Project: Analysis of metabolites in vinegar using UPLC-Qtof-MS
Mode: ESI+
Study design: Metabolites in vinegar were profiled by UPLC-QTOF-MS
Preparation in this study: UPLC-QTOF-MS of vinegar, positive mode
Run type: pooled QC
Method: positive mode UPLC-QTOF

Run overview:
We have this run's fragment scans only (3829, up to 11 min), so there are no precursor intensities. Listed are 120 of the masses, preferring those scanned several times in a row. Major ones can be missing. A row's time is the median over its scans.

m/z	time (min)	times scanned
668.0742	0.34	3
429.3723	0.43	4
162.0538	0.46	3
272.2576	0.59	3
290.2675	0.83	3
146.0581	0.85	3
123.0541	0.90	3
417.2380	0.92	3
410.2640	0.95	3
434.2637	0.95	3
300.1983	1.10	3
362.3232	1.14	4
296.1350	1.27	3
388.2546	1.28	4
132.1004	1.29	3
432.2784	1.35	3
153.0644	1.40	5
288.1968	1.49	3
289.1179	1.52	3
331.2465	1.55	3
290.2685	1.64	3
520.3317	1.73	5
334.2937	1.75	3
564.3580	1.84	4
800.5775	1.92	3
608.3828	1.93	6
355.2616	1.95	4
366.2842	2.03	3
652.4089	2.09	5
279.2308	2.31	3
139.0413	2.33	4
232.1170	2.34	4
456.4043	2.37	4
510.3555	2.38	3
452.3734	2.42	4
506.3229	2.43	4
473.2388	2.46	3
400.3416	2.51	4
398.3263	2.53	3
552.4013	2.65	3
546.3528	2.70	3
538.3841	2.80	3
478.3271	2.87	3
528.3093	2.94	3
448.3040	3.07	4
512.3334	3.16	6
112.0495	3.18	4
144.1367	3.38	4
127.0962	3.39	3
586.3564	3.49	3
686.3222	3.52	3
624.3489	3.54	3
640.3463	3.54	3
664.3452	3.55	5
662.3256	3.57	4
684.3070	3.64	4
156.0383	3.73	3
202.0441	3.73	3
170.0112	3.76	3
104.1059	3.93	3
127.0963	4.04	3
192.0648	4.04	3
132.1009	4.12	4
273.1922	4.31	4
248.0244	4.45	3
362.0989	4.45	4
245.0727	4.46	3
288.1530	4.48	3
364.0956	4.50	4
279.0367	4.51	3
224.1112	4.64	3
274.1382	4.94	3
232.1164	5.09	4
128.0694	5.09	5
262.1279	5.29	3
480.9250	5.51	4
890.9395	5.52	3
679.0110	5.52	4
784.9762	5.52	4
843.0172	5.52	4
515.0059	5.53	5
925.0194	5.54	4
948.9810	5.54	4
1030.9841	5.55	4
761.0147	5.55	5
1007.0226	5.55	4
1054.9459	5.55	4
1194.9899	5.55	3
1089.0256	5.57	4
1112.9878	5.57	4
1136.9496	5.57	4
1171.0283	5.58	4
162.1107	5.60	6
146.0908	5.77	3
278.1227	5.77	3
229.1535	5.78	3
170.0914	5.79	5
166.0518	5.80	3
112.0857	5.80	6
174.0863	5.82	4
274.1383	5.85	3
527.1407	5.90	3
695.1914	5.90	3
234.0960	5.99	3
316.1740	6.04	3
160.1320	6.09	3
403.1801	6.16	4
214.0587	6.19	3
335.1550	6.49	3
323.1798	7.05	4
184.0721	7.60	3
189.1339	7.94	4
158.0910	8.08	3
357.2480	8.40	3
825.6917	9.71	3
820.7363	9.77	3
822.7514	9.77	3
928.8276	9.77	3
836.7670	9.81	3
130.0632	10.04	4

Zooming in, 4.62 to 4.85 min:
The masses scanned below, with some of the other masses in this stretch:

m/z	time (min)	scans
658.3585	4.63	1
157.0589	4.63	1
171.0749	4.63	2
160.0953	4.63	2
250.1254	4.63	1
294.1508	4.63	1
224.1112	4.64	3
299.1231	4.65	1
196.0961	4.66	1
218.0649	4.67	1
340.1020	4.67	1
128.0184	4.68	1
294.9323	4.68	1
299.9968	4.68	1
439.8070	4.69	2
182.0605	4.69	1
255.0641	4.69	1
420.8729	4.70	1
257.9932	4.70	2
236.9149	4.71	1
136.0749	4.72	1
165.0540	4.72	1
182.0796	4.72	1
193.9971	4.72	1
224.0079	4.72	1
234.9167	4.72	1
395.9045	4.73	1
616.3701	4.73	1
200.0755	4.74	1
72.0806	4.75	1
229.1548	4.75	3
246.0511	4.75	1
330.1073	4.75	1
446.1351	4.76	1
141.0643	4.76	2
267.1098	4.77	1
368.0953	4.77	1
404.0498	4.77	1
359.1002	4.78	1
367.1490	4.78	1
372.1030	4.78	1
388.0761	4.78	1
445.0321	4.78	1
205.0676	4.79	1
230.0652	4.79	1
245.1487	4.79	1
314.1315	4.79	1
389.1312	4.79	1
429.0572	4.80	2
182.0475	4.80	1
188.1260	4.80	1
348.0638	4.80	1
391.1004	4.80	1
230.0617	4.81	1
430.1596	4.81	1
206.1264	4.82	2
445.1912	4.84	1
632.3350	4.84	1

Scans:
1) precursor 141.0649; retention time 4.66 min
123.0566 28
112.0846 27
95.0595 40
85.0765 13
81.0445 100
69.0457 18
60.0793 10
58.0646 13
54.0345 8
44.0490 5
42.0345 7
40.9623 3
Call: Tentatively imidazole propionate, O=C(O)CCc1c[nH]cn1 (C6H8N2O2, [M+H]+).
Ranked candidates for C6H8N2O2 [M+H]+:
67% imidazole propionate, O=C(O)CCc1c[nH]cn1
33% not listed
Annotated peaks:
123.0566: C6H7N2O+
95.0595: C5H7N2+
85.0765: C4H9N2+
81.0445: C4H5N2+
69.0457: C3H5N2+
58.0646: C3H8N+
54.0345: C3H4N+
44.0490: C2H6N+
42.0345: C2H4N+

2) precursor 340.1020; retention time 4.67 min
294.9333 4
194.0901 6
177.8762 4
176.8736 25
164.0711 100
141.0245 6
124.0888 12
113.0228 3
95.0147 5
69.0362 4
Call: C15H18NO8+; most likely C15H17NO8 as [M+H]+. No structure assigned.
Ranked candidates for C15H17NO8 [M+H]+:
10% C=CC(=O)Nc1ccc(OC2OC(C(=O)O)C(O)C(O)C2O)cc1
90% not listed
Annotated peaks:
164.0711: C9H10NO2+

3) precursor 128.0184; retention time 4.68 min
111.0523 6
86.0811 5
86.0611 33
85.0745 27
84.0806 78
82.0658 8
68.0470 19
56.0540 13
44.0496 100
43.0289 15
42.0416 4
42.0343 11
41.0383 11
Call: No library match. No confident formula. Low-mass fragments fit 42.0343 C2H4N+.

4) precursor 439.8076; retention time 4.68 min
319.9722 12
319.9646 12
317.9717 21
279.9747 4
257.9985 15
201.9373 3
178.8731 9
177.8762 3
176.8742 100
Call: Reads as inorganic or metal-containing ion.

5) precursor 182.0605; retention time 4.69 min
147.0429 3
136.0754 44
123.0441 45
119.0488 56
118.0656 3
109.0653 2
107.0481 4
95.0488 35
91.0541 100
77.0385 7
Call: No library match. Tentative formulas, best first: C9H9FNO2+ 0.33.

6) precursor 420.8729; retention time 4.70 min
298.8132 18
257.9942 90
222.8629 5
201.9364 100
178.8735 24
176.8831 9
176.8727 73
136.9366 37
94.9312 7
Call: Reads as inorganic or metal-containing ion.

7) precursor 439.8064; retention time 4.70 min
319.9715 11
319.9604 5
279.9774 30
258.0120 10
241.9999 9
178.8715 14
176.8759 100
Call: Reads as inorganic or metal-containing ion.

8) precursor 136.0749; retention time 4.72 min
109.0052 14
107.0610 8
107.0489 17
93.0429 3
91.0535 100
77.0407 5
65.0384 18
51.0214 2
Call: The ion is C8H10NO+. Possibly formed in the source.
Annotated peaks:
107.0489: C7H7O+
91.0535: C7H7+
65.0384: C5H5+

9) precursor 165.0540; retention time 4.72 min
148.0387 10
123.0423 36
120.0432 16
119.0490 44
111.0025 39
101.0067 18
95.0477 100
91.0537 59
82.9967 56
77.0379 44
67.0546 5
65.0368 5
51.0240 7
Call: The ion is C9H9O3+.
Annotated peaks:
123.0423: C7H7O2+
119.0490: C8H7O+
95.0477: C6H7O+
91.0537: C7H7+
77.0379: C6H5+
67.0546: C5H7+
65.0368: C5H5+
51.0240: C4H3+

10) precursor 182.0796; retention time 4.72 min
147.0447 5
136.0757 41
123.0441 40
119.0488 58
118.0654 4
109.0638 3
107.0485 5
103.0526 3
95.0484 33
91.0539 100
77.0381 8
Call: [M+H]+, C9H11NO3, NC(Cc1ccc(O)cc1)C(=O)O, Tyrosine [level 2].
Annotated peaks:
136.0757: C8H10NO+ tyrosine immonium
123.0441: C7H7O2+
119.0488: C8H7O+
107.0485: C7H7O+ hydroxybenzyl
95.0484: C6H7O+
91.0539: C7H7+ benzyl/tropylium
77.0381: C6H5+ phenyl

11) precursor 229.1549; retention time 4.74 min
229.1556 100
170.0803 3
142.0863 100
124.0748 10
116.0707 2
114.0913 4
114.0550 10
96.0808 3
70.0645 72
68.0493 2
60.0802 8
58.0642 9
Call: [M]+ of C11H21N2O3; a weak lead is Tmap, CC(C(=O)N1CCCC1C(=O)[O-])[N+](C)(C)C or something close to it. Likely class: Carboxylic acids and derivatives.
Ranked candidates for C11H20N2O3 [M]+:
41% Tmap, CC(C(=O)N1CCCC1C(=O)[O-])[N+](C)(C)C
59% not listed
Annotated peaks:
229.1556: C11H21N2O3+ precursor
142.0863: C7H12NO2+
124.0748: C7H10NO+
114.0913: C6H12NO+
114.0550: C5H8NO2+
70.0645: C4H8N+
60.0802: C3H10N+
58.0642: C3H8N+

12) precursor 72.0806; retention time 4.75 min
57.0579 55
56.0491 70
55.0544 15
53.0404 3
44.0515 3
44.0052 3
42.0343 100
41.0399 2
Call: C4H10N+; most likely C4H9N as [M+H]+. No structure assigned.
Annotated peaks:
56.0491: C3H6N+
55.0544: C4H7+
42.0343: C2H4N+

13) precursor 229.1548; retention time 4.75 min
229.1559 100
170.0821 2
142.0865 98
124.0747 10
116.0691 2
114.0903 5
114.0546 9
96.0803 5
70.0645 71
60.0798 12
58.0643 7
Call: C11H21N2O3+; most likely C11H20N2O3 as [M+H]+. No structure assigned.
Annotated peaks:
229.1559: C11H21N2O3+ precursor
142.0865: C7H12NO2+
124.0747: C7H10NO+
114.0903: C6H12NO+
114.0546: C5H8NO2+
96.0803: C6H10N+
70.0645: C4H8N+
60.0798: C3H10N+
58.0643: C3H8N+

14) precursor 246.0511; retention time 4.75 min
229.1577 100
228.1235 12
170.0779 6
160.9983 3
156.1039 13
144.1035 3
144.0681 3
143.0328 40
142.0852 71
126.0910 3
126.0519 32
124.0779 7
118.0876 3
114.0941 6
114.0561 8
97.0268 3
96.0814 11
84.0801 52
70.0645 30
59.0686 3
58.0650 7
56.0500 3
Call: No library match. No confident formula. Low-mass fragments fit 114.0561 C5H8NO2+, 96.0814 C6H10N+, 84.0801 C5H10N+, 70.0645 C4H8N+, 58.0650 C3H8N+. Possible markers: 84.0801 (lysine or pipecolate immonium), 70.0645 (proline immonium).

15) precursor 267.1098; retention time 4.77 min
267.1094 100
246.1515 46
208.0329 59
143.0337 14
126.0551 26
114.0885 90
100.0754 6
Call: Appears at about the same time as scan 13, and the two masses fit one molecule, C11H20N2O3, as [M+H]+ there and [M+K]+ here. So this ion is probably C11H20KN2O3+.

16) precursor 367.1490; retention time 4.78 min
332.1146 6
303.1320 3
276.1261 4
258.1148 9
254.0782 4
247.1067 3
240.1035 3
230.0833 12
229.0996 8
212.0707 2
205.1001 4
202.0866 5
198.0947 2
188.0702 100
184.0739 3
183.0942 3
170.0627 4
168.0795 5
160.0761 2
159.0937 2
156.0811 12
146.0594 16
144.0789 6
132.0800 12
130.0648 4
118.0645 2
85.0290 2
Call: Tentatively Tryptophan 2-C-mannoside, NC(Cc1c(C2OC(CO)C(O)C(O)C2O)[nH]c2ccccc12)C(=O)O (C17H22N2O7, [M+H]+).
Ranked candidates for C17H22N2O7 [M+H]+:
51% Tryptophan 2-C-mannoside, NC(Cc1c(C2OC(CO)C(O)C(O)C2O)[nH]c2ccccc12)C(=O)O
17% 1-beta-D-Glucopyranosyl-L-tryptophan, NC(Cc1cn(C2OC(CO)C(O)C(O)C2O)c2ccccc12)C(=O)O
32% not listed
Annotated peaks:
332.1146: C17H18NO6+
229.0996: C6H17N2O7+
205.1001: C16H13+
202.0866: C12H12NO2+
188.0702: C11H10NO2+
168.0795: C12H10N+
156.0811: C11H10N+
146.0594: C9H8NO+
144.0789: C10H10N+
132.0800: C9H10N+

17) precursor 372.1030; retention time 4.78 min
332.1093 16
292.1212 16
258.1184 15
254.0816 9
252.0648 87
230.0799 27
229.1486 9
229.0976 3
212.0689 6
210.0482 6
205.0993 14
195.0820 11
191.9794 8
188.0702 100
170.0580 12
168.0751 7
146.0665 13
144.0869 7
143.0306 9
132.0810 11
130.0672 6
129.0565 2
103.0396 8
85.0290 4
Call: The ion is C17H19NNaO7+. Another ion of the same compound would help confirm this.
Annotated peaks:
254.0816: C15H12NO3+
188.0702: C11H10NO2+
143.0306: C4H8NaO4+
132.0810: C9H10N+
103.0396: C4H7O3+

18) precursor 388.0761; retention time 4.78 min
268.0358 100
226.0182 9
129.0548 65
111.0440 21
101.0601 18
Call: Tentative composition C17H19KNO7+. Another ion of the same compound would help confirm this.
Annotated peaks:
268.0358: C13H11KNO3+
129.0548: C6H9O3+
111.0440: C6H7O2+
101.0601: C5H9O2+

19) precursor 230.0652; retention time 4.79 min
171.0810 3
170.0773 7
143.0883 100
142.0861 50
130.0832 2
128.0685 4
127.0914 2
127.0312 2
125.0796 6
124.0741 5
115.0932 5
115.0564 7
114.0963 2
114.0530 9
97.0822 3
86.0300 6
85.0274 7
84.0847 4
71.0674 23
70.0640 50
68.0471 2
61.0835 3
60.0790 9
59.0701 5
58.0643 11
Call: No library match. No confident formula. Low-mass fragments fit 70.0640 C4H8N+, 60.0790 C3H10N+, 58.0643 C3H8N+. Possible markers: 70.0640 (proline immonium).

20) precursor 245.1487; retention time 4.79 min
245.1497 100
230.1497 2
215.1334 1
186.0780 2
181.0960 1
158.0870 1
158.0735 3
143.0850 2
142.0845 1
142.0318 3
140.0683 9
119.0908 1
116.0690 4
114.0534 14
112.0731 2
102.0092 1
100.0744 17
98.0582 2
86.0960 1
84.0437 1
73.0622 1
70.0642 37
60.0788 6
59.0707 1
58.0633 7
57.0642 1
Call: The ion is C11H21N2O4+. Likely class: Carboxylic acids and derivatives.
Annotated peaks:
245.1497: C11H21N2O4+ precursor
140.0683: C7H10NO2+
116.0690: C5H10NO2+
114.0534: C5H8NO2+
100.0744: C5H10NO+
98.0582: C5H8NO+
70.0642: C4H8N+
60.0788: C3H10N+
58.0633: C3H8N+

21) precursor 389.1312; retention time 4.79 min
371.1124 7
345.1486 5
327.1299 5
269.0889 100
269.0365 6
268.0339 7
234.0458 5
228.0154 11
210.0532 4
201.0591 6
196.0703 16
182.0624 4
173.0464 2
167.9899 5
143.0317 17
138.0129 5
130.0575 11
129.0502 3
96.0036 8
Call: Appears at about the same time as scan 16, and together they fit one molecule, C17H22N2O7, as [M+H]+ there and [M+Na]+ here. So this ion is probably C17H22N2NaO7+.
Ranked candidates for C17H22N2O7 [M+Na]+:
22% O=C(O)C1Cc2c([nH]c3ccccc23)C(C(O)C(O)C(O)C(O)CO)N1
14% O=CC(NC(Cc1c[nH]c2ccccc12)C(=O)O)C(O)C(O)C(O)CO (in silico)
7% Tryptophan 2-C-mannoside, NC(Cc1c(C2OC(CO)C(O)C(O)C2O)[nH]c2ccccc12)C(=O)O
57% not listed
Annotated peaks:
327.1299: C16H20N2NaO4+
228.0154: C8H6NO7+
167.9899: C4H3NNaO5+
96.0036: C2H3NNaO2+

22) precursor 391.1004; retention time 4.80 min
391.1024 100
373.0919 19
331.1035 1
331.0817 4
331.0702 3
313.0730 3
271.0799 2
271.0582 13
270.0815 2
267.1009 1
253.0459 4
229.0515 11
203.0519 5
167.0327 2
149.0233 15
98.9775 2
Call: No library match. Tentative formulas, best first: C11H23N2O11S+ 0.40; C13H20N4O8P+ 0.11. Precursor loses H2O to 373.0919, C2H4O2 to 331.0817, C6H10O5 to 229.0515.

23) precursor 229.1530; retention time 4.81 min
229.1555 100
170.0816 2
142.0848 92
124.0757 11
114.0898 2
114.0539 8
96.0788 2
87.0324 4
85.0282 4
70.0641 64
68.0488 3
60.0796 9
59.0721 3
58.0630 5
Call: [M]+ of C11H21N2O3; a weak lead is Tmap, CC(C(=O)N1CCCC1C(=O)[O-])[N+](C)(C)C or something close to it. Likely class: Carboxylic acids and derivatives.
Ranked candidates for C11H20N2O3 [M]+:
41% Tmap, CC(C(=O)N1CCCC1C(=O)[O-])[N+](C)(C)C
59% not listed
Annotated peaks:
229.1555: C11H21N2O3+ precursor
142.0848: C7H12NO2+
124.0757: C7H10NO+
114.0539: C5H8NO2+
70.0641: C4H8N+
60.0796: C3H10N+
58.0630: C3H8N+

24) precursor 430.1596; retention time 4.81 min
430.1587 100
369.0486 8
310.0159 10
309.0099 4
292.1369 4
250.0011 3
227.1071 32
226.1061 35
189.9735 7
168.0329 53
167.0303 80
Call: Tentative composition C19H25N3NaO7+. Another ion of the same compound would help confirm this.
Annotated peaks:
430.1587: C19H25N3NaO7+ precursor
227.1071: C15H15O2+

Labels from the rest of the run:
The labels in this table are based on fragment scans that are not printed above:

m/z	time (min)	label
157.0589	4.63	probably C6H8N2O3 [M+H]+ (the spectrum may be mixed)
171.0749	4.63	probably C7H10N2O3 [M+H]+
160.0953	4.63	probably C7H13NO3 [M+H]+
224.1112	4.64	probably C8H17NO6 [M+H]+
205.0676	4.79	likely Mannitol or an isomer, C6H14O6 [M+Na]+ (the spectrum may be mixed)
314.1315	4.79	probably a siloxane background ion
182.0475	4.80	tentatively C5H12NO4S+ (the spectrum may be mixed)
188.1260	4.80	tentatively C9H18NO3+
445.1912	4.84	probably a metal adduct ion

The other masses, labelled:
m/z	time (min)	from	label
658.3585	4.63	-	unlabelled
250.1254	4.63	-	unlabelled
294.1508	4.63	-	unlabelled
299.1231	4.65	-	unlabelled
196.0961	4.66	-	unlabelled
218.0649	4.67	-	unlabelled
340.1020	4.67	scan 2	probably C15H17NO8 [M+H]+
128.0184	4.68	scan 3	unlabelled
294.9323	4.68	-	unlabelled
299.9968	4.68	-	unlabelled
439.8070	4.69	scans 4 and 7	probably an inorganic or metal-containing ion
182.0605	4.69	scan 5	unlabelled
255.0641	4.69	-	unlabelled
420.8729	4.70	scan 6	probably an inorganic or metal-containing ion
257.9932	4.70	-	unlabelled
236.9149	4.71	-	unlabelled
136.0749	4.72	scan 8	C8H10NO+
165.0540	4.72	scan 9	C9H9O3+
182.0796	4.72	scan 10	putatively Tyrosine, C9H11NO3 [M+H]+
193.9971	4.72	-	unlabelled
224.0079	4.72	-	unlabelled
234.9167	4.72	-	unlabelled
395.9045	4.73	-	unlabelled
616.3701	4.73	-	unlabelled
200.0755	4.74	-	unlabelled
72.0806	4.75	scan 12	probably C4H9N [M+H]+
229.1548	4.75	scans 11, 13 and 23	tentatively Tmap or an isomer, C11H21N2O3 [M]+
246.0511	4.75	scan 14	unlabelled
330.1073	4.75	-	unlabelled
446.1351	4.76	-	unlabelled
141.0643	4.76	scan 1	tentatively imidazole propionate, C6H8N2O2 [M+H]+
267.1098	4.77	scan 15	probably C11H20KN2O3+ (the spectrum may be mixed)
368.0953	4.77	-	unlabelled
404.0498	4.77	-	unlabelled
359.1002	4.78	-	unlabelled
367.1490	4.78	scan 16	tentatively Tryptophan 2-C-mannoside, C17H22N2O7 [M+H]+
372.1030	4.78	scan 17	probably C17H19NNaO7+
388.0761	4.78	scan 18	tentatively C17H19KNO7+
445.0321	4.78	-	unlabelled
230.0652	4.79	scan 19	unlabelled
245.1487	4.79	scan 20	C11H21N2O4+
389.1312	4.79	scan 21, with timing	probably [M+Na]+ of the molecule that gives 367.1490 (tentatively Tryptophan 2-C-mannoside)
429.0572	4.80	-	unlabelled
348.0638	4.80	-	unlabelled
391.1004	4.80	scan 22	unlabelled
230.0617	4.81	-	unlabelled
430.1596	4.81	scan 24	tentatively C19H25N3NaO7+
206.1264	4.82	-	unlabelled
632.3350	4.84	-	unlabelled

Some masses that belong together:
- At 4.78 min, 2 masses probably come from one molecule, tentatively Tryptophan 2-C-mannoside (C17H22N2O7): 367.1490 [M+H]+ and 389.1312 [M+Na]+.